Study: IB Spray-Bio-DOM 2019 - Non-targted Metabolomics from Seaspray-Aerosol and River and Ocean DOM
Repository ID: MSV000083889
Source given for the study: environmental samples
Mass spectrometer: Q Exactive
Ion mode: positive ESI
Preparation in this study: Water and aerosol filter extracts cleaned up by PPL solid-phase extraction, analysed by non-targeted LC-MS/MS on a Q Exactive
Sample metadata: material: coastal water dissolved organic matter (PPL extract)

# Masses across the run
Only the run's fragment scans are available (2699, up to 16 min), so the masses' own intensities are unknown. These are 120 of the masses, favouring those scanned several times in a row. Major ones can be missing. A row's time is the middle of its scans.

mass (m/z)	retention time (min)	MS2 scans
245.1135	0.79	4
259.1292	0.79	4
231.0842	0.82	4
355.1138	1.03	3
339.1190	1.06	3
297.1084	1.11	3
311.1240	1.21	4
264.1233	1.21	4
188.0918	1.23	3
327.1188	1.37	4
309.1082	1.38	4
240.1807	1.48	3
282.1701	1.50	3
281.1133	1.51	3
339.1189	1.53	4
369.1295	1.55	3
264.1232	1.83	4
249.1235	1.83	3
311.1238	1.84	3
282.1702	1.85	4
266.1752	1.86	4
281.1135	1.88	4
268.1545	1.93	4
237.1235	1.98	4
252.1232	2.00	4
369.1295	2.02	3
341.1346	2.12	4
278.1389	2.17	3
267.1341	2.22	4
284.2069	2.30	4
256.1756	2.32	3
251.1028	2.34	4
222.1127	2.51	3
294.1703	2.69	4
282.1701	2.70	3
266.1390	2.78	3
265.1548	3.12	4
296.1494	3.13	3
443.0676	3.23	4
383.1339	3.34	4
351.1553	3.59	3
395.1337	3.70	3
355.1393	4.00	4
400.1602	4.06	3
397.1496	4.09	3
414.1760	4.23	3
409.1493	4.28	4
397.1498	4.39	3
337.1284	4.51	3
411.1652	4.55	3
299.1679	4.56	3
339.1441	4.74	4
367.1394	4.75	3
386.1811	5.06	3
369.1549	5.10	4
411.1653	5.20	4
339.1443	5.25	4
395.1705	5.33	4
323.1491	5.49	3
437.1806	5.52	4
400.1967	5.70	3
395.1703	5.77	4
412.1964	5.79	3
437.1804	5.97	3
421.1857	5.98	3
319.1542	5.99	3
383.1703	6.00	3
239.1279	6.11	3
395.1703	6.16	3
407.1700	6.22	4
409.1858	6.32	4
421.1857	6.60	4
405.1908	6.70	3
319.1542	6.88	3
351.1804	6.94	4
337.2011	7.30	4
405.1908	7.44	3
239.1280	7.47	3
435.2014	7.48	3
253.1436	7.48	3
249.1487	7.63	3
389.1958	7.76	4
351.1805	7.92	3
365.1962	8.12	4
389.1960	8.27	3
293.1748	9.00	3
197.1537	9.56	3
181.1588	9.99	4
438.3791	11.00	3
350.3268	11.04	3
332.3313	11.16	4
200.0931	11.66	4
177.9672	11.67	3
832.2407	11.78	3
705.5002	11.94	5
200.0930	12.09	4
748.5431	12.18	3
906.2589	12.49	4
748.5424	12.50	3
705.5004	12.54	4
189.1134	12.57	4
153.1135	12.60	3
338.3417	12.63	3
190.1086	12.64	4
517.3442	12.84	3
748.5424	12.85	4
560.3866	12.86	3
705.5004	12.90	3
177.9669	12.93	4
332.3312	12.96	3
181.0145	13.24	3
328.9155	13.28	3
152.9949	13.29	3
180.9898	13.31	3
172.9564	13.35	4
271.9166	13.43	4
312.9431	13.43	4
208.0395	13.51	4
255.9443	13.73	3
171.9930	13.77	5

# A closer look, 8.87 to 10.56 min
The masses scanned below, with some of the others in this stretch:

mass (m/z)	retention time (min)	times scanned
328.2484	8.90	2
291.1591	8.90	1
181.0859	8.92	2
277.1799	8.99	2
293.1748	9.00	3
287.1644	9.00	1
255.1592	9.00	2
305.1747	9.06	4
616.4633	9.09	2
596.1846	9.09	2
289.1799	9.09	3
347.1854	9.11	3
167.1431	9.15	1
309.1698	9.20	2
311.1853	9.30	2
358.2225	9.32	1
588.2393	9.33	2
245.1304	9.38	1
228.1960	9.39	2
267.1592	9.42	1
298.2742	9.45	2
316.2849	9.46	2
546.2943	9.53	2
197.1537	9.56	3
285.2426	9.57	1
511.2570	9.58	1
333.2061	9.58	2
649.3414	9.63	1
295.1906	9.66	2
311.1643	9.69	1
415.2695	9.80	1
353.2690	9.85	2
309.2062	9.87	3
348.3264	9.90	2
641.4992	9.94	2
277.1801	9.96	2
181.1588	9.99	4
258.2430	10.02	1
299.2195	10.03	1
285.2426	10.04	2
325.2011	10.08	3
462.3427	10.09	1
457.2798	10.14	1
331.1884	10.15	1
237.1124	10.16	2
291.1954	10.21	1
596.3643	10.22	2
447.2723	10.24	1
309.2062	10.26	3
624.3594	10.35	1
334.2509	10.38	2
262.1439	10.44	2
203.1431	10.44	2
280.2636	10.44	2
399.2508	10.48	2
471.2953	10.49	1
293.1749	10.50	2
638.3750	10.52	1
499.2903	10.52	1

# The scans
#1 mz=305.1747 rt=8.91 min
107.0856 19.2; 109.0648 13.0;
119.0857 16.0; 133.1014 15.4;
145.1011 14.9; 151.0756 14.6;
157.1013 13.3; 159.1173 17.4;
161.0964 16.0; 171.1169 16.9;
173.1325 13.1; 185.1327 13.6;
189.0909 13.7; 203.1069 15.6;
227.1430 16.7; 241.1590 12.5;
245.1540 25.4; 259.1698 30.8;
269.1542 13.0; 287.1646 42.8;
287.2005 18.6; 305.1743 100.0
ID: Fragments: 287.1646 C18H23O3+, 259.1698 C17H23O2+, 245.1540 C16H21O2+, 107.0856 C8H11+. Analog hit: parthenolide | C=C1C(=O)OC2C1CCC(C)=CCCC1(C)OC21 | [M+H]+ | delta +56.0262 | +C3H4O. So [M+H]+ of C18H24O4. The scaffold is a hypothesis.

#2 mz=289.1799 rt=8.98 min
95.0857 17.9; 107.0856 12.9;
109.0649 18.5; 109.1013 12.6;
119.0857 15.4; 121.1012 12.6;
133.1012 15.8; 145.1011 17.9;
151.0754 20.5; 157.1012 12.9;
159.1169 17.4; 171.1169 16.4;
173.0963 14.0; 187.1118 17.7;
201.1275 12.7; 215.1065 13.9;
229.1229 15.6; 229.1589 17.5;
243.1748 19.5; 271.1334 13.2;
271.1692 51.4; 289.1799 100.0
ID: Fragments: 271.1692 C18H23O2+, 243.1748 C17H23O+, 187.1118 C13H15O+, 151.0754 C9H11O2+, 109.0649 C7H9O+, 95.0857 C7H11+. Composition C18H25O3+; not identified further. Estimated probability 0.99.

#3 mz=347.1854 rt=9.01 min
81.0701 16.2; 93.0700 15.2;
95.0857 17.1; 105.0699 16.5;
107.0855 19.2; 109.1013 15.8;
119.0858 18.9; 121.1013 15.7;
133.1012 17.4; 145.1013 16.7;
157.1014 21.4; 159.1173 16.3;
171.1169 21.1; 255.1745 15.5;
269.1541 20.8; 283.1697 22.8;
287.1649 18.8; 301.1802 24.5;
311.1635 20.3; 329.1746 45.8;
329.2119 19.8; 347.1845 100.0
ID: Composition C20H27O5+; not identified further. Estimated probability 1.00.

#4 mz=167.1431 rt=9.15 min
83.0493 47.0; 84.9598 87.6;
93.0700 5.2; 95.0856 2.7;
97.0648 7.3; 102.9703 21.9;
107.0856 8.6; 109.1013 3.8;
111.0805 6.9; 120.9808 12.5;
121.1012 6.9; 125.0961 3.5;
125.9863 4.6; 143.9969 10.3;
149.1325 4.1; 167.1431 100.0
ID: Assigned product ions: 107.0856 C8H11+, 97.0648 C6H9O+, 83.0493 C5H7O+. Composition C11H19O+; not identified further.

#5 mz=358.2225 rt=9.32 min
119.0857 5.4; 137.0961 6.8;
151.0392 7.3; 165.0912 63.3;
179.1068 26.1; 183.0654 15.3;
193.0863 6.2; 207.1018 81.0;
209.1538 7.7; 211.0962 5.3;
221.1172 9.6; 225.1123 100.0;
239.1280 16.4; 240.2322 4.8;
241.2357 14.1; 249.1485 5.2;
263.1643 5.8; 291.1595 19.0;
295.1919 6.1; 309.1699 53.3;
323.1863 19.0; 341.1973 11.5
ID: Ion C18H32NO6+, likely [M+NH4]+ of C18H28O6; structure open. Estimated probability 0.99.

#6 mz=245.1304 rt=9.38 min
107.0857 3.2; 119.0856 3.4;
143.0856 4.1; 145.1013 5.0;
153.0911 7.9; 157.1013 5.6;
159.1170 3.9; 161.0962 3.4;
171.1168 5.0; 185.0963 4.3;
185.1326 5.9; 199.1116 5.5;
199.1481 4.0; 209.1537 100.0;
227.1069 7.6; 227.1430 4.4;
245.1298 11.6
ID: Best ion formula, uncertain: C14H22KO+. This ion alone may not settle the call. Some main peaks are unassigned, so the spectrum may be mixed.

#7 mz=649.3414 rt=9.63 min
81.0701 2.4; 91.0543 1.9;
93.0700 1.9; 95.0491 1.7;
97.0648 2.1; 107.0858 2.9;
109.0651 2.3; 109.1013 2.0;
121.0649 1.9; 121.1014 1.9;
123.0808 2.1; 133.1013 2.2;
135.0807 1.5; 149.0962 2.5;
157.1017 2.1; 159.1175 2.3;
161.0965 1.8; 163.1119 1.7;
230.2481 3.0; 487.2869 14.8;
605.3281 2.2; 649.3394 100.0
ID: Best ion formula, uncertain: C29H54NaO14+.

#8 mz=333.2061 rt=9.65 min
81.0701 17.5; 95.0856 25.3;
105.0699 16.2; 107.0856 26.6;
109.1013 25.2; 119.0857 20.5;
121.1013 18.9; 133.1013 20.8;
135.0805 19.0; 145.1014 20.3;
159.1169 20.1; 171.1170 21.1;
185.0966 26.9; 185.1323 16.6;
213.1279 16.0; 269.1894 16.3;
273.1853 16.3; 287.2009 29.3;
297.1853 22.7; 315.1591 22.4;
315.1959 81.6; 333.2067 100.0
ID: Level 3: related to the [M+H]+ ion of 3,8,12,16-tetramethyl-7,18-dioxatricyclo[13.3.0.06,8]octadeca-2,11,15-trien-17-one, CC1=CCCC2(C)OC2CCC(C)=CC2OC(=O)C(C)=C2CC1, with +O (+15.9949 Da). So [M+H]+ of C20H28O4. The formula is firmer than the structure.

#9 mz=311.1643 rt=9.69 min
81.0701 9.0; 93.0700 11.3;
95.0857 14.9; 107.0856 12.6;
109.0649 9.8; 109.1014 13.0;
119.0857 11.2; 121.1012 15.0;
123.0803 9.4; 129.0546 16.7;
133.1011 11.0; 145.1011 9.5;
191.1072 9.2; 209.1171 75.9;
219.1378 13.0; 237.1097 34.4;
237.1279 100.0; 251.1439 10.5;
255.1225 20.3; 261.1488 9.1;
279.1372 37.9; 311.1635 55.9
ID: Composition C20H23O3+; not identified further. Estimated probability 0.99.

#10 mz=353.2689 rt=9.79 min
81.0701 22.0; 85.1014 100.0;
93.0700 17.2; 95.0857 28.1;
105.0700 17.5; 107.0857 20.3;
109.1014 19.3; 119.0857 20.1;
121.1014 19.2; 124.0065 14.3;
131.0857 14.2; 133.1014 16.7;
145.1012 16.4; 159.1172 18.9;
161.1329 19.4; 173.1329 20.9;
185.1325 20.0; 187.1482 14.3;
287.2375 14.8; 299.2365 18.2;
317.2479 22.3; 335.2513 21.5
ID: Losses from the precursor: 2 H2O to 317.2479, 3 H2O to 299.2365. Ion C21H37O4+, likely [M+H]+ of C21H36O4; structure open. Estimated probability 0.85.

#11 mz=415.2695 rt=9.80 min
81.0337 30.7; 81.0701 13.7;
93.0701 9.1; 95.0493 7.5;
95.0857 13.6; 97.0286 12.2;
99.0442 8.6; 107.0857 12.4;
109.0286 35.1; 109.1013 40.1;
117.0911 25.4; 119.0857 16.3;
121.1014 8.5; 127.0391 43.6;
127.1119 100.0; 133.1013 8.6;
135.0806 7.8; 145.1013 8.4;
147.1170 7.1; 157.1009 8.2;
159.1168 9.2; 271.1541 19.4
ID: Assigned product ions: 127.1119 C8H15O+, 127.0391 C6H7O3+, 117.0911 C6H13O2+, 109.1013 C8H13+, 109.0286 C6H5O2+, 81.0337 C5H5O+. Best ion formula, uncertain: C22H39O7+. Estimated probability 0.67.

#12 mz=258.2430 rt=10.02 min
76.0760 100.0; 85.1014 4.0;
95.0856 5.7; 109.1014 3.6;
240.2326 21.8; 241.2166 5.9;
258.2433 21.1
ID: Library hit: Lauric isopropanolamide; C15H31NO2; [M+H]+; C(CCCCCCCCC)CC(=O)NCC(C)O. Branching and double-bond position are not determined by this spectrum. (Fatty Acyls)

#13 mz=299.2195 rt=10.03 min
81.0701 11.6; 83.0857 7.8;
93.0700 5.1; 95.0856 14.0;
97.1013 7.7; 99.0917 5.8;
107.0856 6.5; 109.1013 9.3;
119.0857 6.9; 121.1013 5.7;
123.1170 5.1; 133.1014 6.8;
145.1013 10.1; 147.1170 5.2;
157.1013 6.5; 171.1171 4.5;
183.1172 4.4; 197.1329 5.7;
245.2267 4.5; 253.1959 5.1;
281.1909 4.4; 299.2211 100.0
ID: Ion C15H32NaO4+, likely [M+Na]+ of C15H32O4; structure open. This ion alone may not settle the call. Estimated probability 0.93.

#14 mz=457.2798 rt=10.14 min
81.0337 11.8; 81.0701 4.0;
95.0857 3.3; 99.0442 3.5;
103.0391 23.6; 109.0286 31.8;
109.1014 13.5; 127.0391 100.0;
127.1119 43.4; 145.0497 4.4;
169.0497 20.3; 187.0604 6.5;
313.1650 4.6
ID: Peaks explained: 127.1119 C8H15O+, 127.0391 C6H7O3+, 109.0286 C6H5O2+, 103.0391 C4H7O3+. Composition C24H41O8+; not identified further. Estimated probability 1.00.

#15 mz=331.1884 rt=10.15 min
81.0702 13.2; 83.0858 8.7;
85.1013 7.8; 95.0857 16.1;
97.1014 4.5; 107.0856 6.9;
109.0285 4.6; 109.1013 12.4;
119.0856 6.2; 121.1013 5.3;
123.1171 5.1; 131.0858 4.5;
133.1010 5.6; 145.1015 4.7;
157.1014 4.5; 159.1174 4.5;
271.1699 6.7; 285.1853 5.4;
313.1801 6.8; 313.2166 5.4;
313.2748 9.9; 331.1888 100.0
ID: Ion C18H28NaO4+, likely [M+Na]+ of C18H28O4; structure open. Estimated probability 0.80.

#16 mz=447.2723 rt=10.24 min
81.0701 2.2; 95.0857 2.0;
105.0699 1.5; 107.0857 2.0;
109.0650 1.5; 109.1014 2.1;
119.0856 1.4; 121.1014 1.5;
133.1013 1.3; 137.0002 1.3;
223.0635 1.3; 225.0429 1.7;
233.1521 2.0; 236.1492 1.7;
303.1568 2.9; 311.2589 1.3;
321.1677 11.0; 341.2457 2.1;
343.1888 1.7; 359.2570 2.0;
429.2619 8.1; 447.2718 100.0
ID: Ion C24H40NaO6+, likely [M+Na]+ of C24H40O6; structure open. Estimated probability 0.98.

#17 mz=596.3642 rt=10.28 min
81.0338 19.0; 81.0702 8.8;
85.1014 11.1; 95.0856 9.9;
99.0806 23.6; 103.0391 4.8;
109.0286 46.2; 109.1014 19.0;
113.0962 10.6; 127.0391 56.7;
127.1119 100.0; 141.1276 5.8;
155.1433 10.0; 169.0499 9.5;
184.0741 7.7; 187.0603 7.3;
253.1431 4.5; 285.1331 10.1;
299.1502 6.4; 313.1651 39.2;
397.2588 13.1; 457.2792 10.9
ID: Low-mass fragments fit 127.1119 C8H15O+, 127.0391 C6H7O3+, 109.0286 C6H5O2+, 99.0806 C6H11O+, 81.0338 C5H5O+. Formula: undetermined. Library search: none.

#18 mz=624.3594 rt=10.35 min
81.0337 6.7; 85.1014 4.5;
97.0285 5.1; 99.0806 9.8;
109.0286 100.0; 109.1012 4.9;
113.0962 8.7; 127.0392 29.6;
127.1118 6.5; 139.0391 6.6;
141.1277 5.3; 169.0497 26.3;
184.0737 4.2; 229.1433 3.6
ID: Ion C29H54NO13+, likely [M+NH4]+ of C29H50O13; structure open. Estimated probability 0.90.

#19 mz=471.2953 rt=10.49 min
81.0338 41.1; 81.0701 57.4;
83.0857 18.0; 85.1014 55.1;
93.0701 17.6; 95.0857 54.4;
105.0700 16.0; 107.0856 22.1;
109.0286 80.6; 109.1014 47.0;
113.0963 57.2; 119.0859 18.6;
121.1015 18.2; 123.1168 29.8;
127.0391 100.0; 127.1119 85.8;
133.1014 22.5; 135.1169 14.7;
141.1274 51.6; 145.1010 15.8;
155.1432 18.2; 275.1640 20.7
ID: Best ion formula, uncertain: C25H43O8+. Estimated probability 0.80.

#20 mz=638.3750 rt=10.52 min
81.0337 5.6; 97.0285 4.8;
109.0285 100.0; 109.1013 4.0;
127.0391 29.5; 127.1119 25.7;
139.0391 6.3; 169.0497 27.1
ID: Fragments: 169.0497 C8H9O4+, 139.0391 C7H7O3+, 127.1119 C8H15O+, 127.0391 C6H7O3+, 109.0285 C6H5O2+, 81.0337 C5H5O+. [M+NH4]+ of C30H52O13; probably CCCCCCCCCCCCCC(=O)OC1C(OC(C)=O)C(COC(C)=O)OC(OCC(O)C(O)CO)C1OC(C)=O or a near isomer. Estimated probability 0.71. Class: Saccharolipids.

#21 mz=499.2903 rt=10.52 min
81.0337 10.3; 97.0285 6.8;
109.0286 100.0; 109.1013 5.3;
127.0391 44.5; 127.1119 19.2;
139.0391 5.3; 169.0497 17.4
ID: Composition C26H43O9+; not identified further. Estimated probability 0.96.

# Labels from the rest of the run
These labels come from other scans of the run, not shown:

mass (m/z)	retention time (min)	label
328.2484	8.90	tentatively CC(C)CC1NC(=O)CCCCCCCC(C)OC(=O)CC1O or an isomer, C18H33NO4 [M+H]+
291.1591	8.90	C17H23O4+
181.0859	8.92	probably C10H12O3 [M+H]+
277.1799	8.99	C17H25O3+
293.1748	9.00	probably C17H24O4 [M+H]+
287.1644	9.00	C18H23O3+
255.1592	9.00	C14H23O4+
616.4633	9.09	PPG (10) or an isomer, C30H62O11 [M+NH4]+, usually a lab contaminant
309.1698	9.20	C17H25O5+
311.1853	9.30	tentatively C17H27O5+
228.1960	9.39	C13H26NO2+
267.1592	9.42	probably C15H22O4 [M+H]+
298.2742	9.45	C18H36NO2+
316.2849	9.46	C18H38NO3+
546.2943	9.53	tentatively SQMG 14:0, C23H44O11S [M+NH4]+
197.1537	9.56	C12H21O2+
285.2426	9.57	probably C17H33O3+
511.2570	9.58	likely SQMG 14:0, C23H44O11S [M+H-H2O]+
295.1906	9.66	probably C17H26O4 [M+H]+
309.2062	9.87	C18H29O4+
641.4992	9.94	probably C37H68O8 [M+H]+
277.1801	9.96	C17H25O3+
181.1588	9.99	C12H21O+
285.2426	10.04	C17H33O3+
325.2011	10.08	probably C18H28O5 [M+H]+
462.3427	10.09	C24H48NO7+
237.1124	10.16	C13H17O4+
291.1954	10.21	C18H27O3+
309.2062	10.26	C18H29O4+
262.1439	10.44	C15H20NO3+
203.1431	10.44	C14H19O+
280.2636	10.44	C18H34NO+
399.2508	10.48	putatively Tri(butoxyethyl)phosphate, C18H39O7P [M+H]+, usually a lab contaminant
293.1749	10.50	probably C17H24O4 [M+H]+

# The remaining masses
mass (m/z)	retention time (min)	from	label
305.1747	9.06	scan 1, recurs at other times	probably C18H24O4 [M+H]+ (perhaps background, or a peak's tail)
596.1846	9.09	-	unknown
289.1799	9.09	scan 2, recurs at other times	C18H25O3+ (perhaps background, or a peak's tail)
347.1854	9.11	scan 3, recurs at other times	C20H27O5+ (perhaps background, or a peak's tail)
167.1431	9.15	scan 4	probably C11H19O+
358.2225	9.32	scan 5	probably C18H28O6 [M+NH4]+
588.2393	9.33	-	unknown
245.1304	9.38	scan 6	tentatively C14H22KO+ (the spectrum may be mixed)
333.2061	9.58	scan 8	probably C20H28O4 [M+H]+
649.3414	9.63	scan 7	tentatively C29H54NaO14+
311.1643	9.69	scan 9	C20H23O3+
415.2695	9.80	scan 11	tentatively C22H39O7+
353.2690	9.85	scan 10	probably C21H36O4 [M+H]+
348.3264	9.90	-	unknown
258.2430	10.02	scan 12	putatively Lauric isopropanolamide or an isomer, C15H31NO2 [M+H]+
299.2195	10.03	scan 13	probably C15H32O4 [M+Na]+
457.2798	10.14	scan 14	C24H41O8+
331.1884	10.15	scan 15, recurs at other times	probably C18H28O4 [M+Na]+ (perhaps background, or a peak's tail)
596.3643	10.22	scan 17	unknown
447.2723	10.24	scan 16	probably C24H40O6 [M+Na]+
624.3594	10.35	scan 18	probably C29H50O13 [M+NH4]+
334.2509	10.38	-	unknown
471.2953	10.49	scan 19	tentatively C25H43O8+
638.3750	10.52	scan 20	likely CCCCCCCCCCCCCC(=O)OC1C(OC(C)=O)C(COC(C)=O)OC(OCC(O)C(O)CO)C1OC(C)=O or an isomer, C30H52O13 [M+NH4]+
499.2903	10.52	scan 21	C26H43O9+